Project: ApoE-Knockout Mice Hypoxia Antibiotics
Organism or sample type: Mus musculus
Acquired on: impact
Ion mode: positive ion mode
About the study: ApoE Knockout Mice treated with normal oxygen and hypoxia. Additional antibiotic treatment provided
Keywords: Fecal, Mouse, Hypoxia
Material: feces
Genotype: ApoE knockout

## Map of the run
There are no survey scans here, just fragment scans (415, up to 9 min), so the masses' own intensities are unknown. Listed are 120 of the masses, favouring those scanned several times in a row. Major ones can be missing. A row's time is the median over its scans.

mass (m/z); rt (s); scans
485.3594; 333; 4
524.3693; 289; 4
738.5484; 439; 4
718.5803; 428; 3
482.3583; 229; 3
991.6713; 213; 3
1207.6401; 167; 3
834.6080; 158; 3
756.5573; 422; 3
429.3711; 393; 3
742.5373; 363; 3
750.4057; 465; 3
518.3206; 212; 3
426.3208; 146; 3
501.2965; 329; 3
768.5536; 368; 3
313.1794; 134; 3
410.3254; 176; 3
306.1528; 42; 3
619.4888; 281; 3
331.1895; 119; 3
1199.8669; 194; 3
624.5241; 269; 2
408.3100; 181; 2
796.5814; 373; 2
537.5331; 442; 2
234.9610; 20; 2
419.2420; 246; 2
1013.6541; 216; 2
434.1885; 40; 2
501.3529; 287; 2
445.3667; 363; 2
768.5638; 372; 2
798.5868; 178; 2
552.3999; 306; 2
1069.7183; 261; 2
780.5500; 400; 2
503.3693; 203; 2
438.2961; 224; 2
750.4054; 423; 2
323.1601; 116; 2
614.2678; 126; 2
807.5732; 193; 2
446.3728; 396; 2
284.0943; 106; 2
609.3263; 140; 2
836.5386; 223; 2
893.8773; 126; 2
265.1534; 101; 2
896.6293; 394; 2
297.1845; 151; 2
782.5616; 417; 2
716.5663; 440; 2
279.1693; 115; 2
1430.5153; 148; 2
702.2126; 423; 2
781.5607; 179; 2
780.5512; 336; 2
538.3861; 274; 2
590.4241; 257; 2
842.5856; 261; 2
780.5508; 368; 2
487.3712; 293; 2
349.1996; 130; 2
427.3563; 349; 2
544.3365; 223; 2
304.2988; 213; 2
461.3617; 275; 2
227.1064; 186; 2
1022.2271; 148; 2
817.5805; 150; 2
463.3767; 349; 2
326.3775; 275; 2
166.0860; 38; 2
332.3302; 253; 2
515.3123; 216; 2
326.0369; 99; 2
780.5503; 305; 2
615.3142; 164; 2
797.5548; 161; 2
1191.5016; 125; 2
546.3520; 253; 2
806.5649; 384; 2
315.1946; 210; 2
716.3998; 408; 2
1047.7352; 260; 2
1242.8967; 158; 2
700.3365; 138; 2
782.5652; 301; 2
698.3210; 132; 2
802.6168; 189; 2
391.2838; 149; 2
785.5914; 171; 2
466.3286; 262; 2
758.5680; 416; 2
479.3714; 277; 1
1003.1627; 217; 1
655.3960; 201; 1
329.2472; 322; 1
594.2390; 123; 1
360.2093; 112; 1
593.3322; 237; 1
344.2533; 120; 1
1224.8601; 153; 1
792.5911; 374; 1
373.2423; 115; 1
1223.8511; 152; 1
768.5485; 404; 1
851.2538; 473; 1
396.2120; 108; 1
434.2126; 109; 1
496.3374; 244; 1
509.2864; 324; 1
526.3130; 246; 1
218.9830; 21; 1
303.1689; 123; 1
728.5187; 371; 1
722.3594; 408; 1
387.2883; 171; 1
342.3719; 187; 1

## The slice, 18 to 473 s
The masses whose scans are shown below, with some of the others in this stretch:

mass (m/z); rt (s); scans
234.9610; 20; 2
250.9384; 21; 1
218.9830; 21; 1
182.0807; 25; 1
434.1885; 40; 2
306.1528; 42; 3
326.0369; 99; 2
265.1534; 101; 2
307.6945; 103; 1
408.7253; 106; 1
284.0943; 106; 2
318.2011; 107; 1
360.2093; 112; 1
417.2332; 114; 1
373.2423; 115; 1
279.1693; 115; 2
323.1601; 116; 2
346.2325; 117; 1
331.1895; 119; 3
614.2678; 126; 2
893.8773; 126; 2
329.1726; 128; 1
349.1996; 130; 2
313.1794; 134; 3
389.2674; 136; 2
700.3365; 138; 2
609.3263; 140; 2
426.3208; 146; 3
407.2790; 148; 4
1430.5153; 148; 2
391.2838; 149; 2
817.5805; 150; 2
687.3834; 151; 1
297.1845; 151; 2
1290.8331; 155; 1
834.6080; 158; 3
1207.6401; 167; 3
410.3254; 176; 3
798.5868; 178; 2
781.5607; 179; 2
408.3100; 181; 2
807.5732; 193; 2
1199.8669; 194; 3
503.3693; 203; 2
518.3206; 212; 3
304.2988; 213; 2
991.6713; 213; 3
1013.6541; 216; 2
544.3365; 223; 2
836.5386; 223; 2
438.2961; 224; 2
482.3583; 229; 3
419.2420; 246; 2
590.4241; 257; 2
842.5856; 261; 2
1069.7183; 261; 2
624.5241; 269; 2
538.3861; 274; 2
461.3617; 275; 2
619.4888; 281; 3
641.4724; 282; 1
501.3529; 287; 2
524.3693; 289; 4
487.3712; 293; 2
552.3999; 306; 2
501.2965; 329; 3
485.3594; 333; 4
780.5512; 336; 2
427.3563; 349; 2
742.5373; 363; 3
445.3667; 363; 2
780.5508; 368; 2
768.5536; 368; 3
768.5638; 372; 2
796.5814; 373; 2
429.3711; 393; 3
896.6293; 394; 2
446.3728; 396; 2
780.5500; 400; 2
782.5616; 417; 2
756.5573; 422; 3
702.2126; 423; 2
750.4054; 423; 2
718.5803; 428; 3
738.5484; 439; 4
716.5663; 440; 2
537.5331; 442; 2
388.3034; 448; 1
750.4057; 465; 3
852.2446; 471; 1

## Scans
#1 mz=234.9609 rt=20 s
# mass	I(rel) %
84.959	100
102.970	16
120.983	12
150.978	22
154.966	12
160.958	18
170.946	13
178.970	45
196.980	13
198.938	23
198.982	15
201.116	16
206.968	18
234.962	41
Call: Likely inorganic or metal-containing ion. (p = 0.80)

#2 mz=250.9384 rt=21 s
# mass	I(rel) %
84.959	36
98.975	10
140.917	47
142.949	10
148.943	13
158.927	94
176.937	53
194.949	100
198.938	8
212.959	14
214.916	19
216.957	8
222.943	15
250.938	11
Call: Likely inorganic or metal-containing ion. (p = 0.80)

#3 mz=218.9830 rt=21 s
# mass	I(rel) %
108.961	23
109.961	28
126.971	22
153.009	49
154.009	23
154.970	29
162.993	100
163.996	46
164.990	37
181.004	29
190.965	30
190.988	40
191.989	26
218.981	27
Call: Likely inorganic or metal-containing ion. This scan alone may not settle the call. (p = 0.78)

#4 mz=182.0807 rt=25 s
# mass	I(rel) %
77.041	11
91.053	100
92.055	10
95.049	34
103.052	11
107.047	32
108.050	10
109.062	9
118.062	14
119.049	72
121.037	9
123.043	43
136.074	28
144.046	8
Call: Ion formula C9H12NO3+; adduct and structure open. (p = 0.98). Likely class: Carboxylic acids and derivatives. This scan alone may not settle the call.
Peak assignments: 123.043 C7H7O2+ (loss of C2H5NO); 119.049 C8H7O+ (loss of CH5NO2); 95.049 C6H7O+ (loss of C3H5NO2); 91.053 C7H7+ (loss of C2H5NO3)

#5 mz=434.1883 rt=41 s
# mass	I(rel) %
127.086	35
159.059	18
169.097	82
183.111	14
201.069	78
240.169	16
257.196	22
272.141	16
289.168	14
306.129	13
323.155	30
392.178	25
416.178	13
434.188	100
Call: C17H32N5O4S2+; most likely C17H31N5O4S2 as [M+H]+. No structure assigned. This scan alone may not settle the call. (p = 0.80).
Peak assignments: 434.188 C17H32N5O4S2+ (precursor); 416.178 C17H30N5O3S2+ (loss of H2O); 323.155 C12H27N4O2S2+; 306.129 C12H24N3O2S2+; 289.168 C12H25N4O2S+; 272.141 C12H22N3O2S+; 257.196 C12H25N4O2+; 240.169 C12H22N3O2+; 183.111 C7H13N5O+•; 169.097 C8H13N2O2+; 159.059 C6H11N2OS+; 127.086 C6H11N2O+

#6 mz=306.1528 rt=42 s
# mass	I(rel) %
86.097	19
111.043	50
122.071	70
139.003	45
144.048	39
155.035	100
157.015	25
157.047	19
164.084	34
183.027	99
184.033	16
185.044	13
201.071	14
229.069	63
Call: Ion formula probably C13H24NO7+. This scan alone may not settle the call.

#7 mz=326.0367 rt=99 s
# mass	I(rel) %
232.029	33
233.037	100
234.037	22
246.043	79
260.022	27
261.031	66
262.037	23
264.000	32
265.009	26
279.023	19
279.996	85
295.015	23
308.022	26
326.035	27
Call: Likely Urothion, CSc1c(C(O)CO)sc2nc3nc(N)[nH]c(=O)c3nc12 (C11H11N5O3S2, [M+H]+). (p = 0.76).
Peak assignments: 326.035 C11H12N5O3S2+ (precursor); 279.023 C10H9N5OS2+•; 264.000 C9H6N5OS2+ (loss of C2H6O2); 261.031 C10H7N5O2S+•; 260.022 C10H6N5O2S+; 246.043 C10H8N5OS+ (loss of CH4O2S); 232.029 C9H6N5OS+ (loss of C2H6O2S)
Structure candidates for C11H11N5O3S2 [M+H]+, most likely first: Urothion, CSc1c(C(O)CO)sc2nc3nc(N)[nH]c(=O)c3nc12 (76%); something else (24%)

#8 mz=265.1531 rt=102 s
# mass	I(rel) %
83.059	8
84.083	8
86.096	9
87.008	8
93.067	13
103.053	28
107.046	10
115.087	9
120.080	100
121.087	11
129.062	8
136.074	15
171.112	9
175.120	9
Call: C14H21N2O3+; most likely C14H20N2O3 as [M+H]+. No structure assigned. (p = 0.76). Likely class: Carboxylic acids and derivatives.
Peak assignments: 171.112 C8H15N2O2+ (loss of C6H6O); 120.080 C8H10N+; 87.008 C3H3O3+; 86.096 C5H12N+

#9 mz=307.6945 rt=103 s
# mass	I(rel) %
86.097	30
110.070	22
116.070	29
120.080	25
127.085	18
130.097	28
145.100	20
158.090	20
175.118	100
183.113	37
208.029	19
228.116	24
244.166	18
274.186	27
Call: No confident match or formula.

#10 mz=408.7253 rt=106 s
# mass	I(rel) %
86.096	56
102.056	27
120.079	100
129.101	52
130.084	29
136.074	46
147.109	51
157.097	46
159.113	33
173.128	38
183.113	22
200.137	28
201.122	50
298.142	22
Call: Low-mass fragments fit 157.097 C7H13N2O2+, 86.096 C5H12N+.

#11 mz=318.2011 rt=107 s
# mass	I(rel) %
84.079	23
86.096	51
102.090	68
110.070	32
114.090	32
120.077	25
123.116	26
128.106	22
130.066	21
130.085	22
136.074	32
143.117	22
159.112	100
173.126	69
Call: Ion formula probably C14H28N3O5+. This scan alone may not settle the call.

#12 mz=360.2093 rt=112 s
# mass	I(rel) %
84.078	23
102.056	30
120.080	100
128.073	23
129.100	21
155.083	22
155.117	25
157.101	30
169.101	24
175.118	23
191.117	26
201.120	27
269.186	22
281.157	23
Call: Low-mass fragments fit 169.101 C13H13+, 120.080 C8H10N+.

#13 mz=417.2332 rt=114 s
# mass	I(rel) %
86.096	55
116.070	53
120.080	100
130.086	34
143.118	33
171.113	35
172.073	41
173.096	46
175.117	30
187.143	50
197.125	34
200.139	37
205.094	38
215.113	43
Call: Low-mass fragments fit 143.118 C7H15N2O+, 130.086 C6H12NO2+, 120.080 C8H10N+, 116.070 C5H10NO2+, 86.096 C5H12N+.

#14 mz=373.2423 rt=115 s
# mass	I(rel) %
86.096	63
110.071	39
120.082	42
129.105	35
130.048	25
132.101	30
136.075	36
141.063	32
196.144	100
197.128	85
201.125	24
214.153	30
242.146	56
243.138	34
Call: C17H33N4O5+; most likely C17H32N4O5 as [M+H]+. No structure assigned. This scan alone may not settle the call. (p = 0.84).
Peak assignments: 214.153 C10H20N3O2+; 201.125 C12H15N3+•; 197.128 C10H17N2O2+; 196.144 C10H18N3O+; 136.075 C8H10NO+; 132.101 C6H14NO2+; 110.071 C5H8N3+; 86.096 C5H12N+

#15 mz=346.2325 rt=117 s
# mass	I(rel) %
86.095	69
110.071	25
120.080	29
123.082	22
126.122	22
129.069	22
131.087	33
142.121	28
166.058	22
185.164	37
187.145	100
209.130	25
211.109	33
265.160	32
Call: Ion formula probably C16H32N3O5+. This scan alone may not settle the call.

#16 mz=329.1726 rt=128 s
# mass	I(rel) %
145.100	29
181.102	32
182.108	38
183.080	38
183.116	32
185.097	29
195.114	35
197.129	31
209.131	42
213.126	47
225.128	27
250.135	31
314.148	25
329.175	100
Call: Ion formula probably C20H25O4+. This scan alone may not settle the call.

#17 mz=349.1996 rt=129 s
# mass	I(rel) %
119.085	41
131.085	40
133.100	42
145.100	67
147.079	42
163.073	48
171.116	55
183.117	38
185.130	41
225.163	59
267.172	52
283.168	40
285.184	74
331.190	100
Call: Likely CC1C(O)CC23COC(=O)C2=CCCC3C1(C)CCC1COC(=O)C1 (C20H28O5, [M+H]+). (p = 0.78).
Peak assignments: 331.190 C20H27O4+ (loss of H2O); 285.184 C19H25O2+ (loss of CH2O2 + H2O); 283.168 C19H23O2+; 225.163 C17H21+; 183.117 C14H15+; 171.116 C13H15+; 147.079 C10H11O+; 145.100 C11H13+; 133.100 C10H13+; 131.085 C10H11+; 119.085 C9H11+
Structure candidates for C20H28O5 [M+H]+, most likely first: CC1C(O)CC23COC(=O)C2=CCCC3C1(C)CCC1COC(=O)C1 (78%); something else (22%)

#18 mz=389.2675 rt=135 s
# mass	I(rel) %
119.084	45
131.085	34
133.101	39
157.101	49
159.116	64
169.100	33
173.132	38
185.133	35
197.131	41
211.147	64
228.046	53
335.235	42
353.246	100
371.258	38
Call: Ion formula C24H37O4+; adduct and structure open. (p = 1.00). Likely class: Steroids and steroid derivatives.
Peak assignments: 371.258 C24H35O3+ (loss of H2O); 353.246 C24H33O2+ (loss of 2 H2O); 335.235 C24H31O+ (loss of 3 H2O); 211.147 C16H19+; 197.131 C15H17+; 185.133 C14H17+; 173.132 C13H17+; 169.100 C13H13+; 159.116 C12H15+; 157.101 C12H13+; 133.101 C10H13+; 131.085 C10H11+; 119.084 C9H11+

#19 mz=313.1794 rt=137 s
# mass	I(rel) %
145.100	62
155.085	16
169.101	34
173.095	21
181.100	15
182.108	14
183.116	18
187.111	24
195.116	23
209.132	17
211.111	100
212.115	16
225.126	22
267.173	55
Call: Elutes with scan 17, and together they fit one molecule, C20H28O5, as [M+H]+ there and [M+H-2H2O]+ here. So this ion is probably C20H25O3+.
Peak assignments: 267.173 C19H23O+ (loss of CH2O2); 225.126 C16H17O+ (loss of C4H8O2); 211.111 C15H15O+; 209.132 C16H17+; 195.116 C15H15+; 187.111 C13H15O+; 183.116 C14H15+; 182.108 C14H14+•; 181.100 C14H13+; 173.095 C12H13O+; 169.101 C13H13+; 155.085 C12H11+; 145.100 C11H13+

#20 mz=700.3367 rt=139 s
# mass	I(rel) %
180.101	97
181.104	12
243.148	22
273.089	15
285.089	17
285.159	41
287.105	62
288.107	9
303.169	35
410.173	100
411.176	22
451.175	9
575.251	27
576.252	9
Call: C35H50N5O8S+; most likely C35H49N5O8S as [M+H]+. No structure assigned. (p = 0.92). Likely class: Tetrapyrroles and derivatives.
Peak assignments: 575.251 C28H39N4O7S+; 410.173 C19H28N3O5S+; 303.169 C17H23N2O3+; 243.148 C15H19N2O+; 180.101 C10H14NO2+
Structure candidates for C35H49N5O8S [M+H]+, most likely first: CCC1=C(C)C(Cc2[nH]c(Cc3[nH]c(CC4NC(=O)C(C)=C4CC)c(C)c3CCC(=O)O)c(CCC(=O)NCCS(=O)(=O)O)c2C)NC1=O (in silico) (6%); CCC1=C(C)C(Cc2[nH]c(Cc3[nH]c(CC4NC(=O)C(C)=C4CC)c(C)c3CCC(=O)NCCS(=O)(=O)O)c(CCC(=O)O)c2C)NC1=O (in silico) (5%); something else (89%)

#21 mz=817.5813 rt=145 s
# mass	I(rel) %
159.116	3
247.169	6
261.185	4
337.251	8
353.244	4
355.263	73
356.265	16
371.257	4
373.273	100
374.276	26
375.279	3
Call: Ion formula C48H81O10+; adduct and structure open. (p = 1.00). Likely class: Steroids and steroid derivatives.
Peak assignments: 373.273 C24H37O3+; 355.263 C24H35O2+; 337.251 C24H33O+; 261.185 C17H25O2+; 247.169 C16H23O2+

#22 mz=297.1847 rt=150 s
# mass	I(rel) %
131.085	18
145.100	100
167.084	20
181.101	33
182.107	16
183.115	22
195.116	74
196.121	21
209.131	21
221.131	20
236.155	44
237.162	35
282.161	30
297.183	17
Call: Ion formula C20H25O2+; adduct and structure open. (p = 1.00).
Peak assignments: 297.183 C20H25O2+ (precursor); 282.161 C19H22O2+•; 237.162 C18H21+ (loss of C2H4O2); 236.155 C18H20+•; 221.131 C17H17+ (loss of C3H8O2); 209.131 C16H17+ (loss of C4H8O2); 195.116 C15H15+; 181.101 C14H13+; 145.100 C11H13+; 131.085 C10H11+

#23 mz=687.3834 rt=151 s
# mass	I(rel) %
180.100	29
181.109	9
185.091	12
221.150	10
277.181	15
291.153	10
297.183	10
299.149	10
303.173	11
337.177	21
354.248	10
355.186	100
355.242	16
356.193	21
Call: Ion formula probably C40H56NaO8+. This scan alone may not settle the call. (p = 0.89).
Peak assignments: 356.193 C20H29NaO4+•; 355.186 C20H28NaO4+; 303.173 C22H23O+; 299.149 C15H23O6+; 221.150 C12H22NaO2+

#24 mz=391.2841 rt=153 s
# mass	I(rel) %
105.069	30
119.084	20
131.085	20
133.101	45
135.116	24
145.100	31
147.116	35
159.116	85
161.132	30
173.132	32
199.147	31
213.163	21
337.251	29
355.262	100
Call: Ion formula C24H39O4+; adduct and structure open. (p = 1.00). Likely class: Steroids and steroid derivatives.
Peak assignments: 355.262 C24H35O2+ (loss of 2 H2O); 337.251 C24H33O+ (loss of 3 H2O); 213.163 C16H21+; 199.147 C15H19+; 173.132 C13H17+; 161.132 C12H17+; 159.116 C12H15+; 147.116 C11H15+; 145.100 C11H13+; 135.116 C10H15+; 133.101 C10H13+; 131.085 C10H11+; 119.084 C9H11+; 105.069 C8H9+

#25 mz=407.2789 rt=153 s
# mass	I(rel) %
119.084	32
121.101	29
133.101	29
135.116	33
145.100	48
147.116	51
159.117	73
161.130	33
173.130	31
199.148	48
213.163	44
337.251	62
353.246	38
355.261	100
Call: Level 3: related to the [M+H-H2O]+ ion of a known compound, CC(CCC(=O)O)C1CCC2C3CC(=O)C4CC(O)CCC4(C)C3CCC12C, with +H2O2 (+34.0055 Da). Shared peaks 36, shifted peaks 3. Ion formula C24H39O5+. Probably two hydroxyls across a double bond; the site is not known. Treat the relationship as a lead only.
Peak assignments: 353.246 C24H33O2+ (loss of 3 H2O); 213.163 C16H21+; 199.148 C15H19+; 159.117 C12H15+; 147.116 C11H15+; 145.100 C11H13+; 135.116 C10H15+; 133.101 C10H13+; 121.101 C9H13+

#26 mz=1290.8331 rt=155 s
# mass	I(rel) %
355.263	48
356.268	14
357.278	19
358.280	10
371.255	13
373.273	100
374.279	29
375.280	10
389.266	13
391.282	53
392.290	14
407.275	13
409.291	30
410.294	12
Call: Unknown.

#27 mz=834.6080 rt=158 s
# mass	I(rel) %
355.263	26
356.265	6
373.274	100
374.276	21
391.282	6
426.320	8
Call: Ion formula C48H84NO10+; adduct and structure open. (p = 0.97). Likely class: Steroids and steroid derivatives.
Peak assignments: 426.320 C24H44NO5+; 391.282 C24H39O4+; 373.274 C24H37O3+; 355.263 C24H35O2+

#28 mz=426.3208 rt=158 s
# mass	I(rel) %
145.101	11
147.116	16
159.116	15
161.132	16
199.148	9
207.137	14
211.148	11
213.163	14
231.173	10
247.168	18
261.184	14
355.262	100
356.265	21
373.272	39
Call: [M+NH4]+ of C24H40O5. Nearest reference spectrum cholic acid, CC(CCC(=O)O)C1CCC2C3C(O)CC4CC(O)CCC4(C)C3CC(O)C12C; the fit is partial, so an isomer is as likely. Belongs to Lipids and lipid-like molecules > Steroids and steroid derivatives.
Peak assignments: 355.262 C24H35O2+; 213.163 C16H21+; 211.148 C16H19+; 199.148 C15H19+; 161.132 C12H17+; 159.116 C12H15+; 147.116 C11H15+; 145.101 C11H13+

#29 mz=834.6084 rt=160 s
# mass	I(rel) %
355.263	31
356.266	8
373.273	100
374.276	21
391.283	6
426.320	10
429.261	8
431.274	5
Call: Ion formula C48H84NO10+; adduct and structure open. (p = 0.97). Likely class: Steroids and steroid derivatives.
Peak assignments: 429.261 C26H37O5+; 426.320 C24H44NO5+; 391.283 C24H39O4+; 373.273 C24H37O3+; 355.263 C24H35O2+

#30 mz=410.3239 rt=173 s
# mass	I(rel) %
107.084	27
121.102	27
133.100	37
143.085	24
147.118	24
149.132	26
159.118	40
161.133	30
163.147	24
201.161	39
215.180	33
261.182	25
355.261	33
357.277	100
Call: Ion formula probably C24H44NO4+.

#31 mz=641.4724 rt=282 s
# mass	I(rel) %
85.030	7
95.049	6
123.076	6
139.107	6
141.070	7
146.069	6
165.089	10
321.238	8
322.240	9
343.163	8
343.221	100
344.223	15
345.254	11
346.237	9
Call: Ion formula probably C38H66NaO6+.
Peak assignments: 343.221 C20H32NaO3+; 321.238 C18H34NaO3+; 165.089 C10H13O2+; 141.070 C11H9+; 95.049 C6H7O+

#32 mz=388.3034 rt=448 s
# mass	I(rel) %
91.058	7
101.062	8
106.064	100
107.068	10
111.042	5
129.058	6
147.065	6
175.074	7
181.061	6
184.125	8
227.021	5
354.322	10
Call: Tentative formulas, best first: C21H42NO5+, score 0.27. Low-mass fragments fit 106.064 C7H8N+.

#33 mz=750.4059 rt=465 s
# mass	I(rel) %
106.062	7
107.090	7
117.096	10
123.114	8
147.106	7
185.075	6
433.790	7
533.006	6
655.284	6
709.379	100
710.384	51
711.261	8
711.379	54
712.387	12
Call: Tentative formulas, best first: C39H60NO13+, score 0.23.

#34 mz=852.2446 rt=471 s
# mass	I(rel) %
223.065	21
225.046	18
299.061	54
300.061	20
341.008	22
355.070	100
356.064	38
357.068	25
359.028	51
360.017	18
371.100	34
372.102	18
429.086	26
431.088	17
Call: Likely siloxane background ion. (p = 0.95)

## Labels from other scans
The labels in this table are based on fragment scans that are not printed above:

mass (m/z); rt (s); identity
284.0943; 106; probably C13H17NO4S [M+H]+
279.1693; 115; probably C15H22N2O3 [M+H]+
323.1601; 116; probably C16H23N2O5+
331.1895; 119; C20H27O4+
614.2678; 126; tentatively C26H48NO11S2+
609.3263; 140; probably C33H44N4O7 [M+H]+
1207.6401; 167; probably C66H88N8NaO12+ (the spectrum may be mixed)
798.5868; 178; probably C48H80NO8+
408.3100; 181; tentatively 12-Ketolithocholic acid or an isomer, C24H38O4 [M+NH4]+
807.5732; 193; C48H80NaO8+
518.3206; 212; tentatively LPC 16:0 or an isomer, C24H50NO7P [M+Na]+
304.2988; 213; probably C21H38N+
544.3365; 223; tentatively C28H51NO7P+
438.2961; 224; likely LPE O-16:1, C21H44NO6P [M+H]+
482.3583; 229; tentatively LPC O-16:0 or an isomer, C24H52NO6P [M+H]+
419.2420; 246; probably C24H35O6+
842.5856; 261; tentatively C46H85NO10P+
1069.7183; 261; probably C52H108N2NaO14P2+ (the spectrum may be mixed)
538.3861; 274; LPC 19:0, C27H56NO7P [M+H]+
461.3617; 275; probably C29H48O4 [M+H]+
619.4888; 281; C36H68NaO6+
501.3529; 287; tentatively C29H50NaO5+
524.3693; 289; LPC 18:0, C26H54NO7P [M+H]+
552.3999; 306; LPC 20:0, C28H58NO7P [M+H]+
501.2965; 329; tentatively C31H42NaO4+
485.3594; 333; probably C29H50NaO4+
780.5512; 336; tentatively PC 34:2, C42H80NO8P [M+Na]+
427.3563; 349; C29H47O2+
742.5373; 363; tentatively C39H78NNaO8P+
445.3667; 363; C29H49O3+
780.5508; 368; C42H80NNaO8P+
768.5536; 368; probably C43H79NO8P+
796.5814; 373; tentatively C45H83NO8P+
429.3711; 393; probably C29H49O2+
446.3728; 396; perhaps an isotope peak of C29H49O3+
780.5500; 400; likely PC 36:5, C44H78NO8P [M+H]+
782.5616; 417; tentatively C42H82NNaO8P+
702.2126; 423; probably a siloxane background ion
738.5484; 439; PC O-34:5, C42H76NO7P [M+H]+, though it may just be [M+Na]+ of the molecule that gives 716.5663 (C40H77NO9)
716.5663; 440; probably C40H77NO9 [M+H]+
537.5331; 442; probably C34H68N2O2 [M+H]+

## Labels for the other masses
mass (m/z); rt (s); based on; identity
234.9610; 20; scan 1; probably an inorganic or metal-containing ion
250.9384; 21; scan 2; probably an inorganic or metal-containing ion
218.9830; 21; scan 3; probably an inorganic or metal-containing ion
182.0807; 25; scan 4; probably C9H12NO3+
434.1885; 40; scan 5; probably C17H31N5O4S2 [M+H]+
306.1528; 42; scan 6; tentatively C13H24NO7+
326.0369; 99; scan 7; likely Urothion, C11H11N5O3S2 [M+H]+
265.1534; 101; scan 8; probably C14H20N2O3 [M+H]+
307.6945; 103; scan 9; unknown
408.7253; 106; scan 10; unknown
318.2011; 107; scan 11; tentatively C14H28N3O5+
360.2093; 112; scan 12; unknown
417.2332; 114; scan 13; unknown
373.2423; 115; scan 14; probably C17H32N4O5 [M+H]+
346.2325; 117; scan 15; tentatively C16H32N3O5+
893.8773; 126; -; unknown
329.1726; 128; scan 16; tentatively C20H25O4+
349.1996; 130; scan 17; likely CC1C(O)CC23COC(=O)C2=CCCC3C1(C)CCC1COC(=O)C1, C20H28O5 [M+H]+
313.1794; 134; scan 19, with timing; probably [M+H-2H2O]+ of the molecule that gives 349.1996 (likely CC1C(O)CC23COC(=O)C2=CCCC3C1(C)CCC1COC(=O)C1)
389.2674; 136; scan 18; C24H37O4+
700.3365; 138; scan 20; probably C35H49N5O8S [M+H]+
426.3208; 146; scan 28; tentatively cholic acid or an isomer, C24H40O5 [M+NH4]+
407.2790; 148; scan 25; C24H39O5+
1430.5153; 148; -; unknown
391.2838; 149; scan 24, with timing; probably [M+H-H2O]+ of the molecule that gives 426.3208 (tentatively cholic acid or an isomer)
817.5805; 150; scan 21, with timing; probably [2M+H]+ of the molecule that gives 426.3208 (tentatively cholic acid or an isomer)
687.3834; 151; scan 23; tentatively C40H56NaO8+
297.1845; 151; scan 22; C20H25O2+
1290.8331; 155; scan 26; unknown
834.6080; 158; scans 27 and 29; C48H84NO10+
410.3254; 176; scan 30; tentatively C24H44NO4+
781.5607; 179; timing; probably [2M+H]+ of the molecule that gives 408.3100 (tentatively 12-Ketolithocholic acid or an isomer)
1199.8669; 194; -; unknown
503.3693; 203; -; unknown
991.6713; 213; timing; probably [2M+H]+ of the molecule that gives 518.3206 (tentatively LPC 16:0 or an isomer)
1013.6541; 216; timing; probably [2M+Na]+ of the molecule that gives 518.3206 (tentatively LPC 16:0 or an isomer)
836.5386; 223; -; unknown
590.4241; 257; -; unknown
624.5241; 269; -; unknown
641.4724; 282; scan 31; tentatively C38H66NaO6+
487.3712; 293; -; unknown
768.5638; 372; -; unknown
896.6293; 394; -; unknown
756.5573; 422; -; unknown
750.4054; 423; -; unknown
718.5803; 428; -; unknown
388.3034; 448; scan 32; unknown
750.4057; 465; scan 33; unknown
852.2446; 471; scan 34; probably a siloxane background ion

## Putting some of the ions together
- At 130 s, 2 masses probably come from one molecule, likely CC1C(O)CC23COC(=O)C2=CCCC3C1(C)CCC1COC(=O)C1 (C20H28O5): 349.1996 [M+H]+ and 313.1794 [M+H-2H2O]+.
- At 146 s, 3 masses probably come from one molecule, tentatively cholic acid or an isomer (C24H40O5): 426.3208 [M+NH4]+, 391.2838 [M+H-H2O]+ and 817.5805 [2M+H]+.
- At 181 s, 2 masses probably come from one molecule, tentatively 12-Ketolithocholic acid or an isomer (C24H38O4): 408.3100 [M+NH4]+ and 781.5607 [2M+H]+.
- At 212 s, 3 masses probably come from one molecule, tentatively LPC 16:0 or an isomer (C24H50NO7P): 518.3206 [M+Na]+, 991.6713 [2M+H]+ and 1013.6541 [2M+Na]+.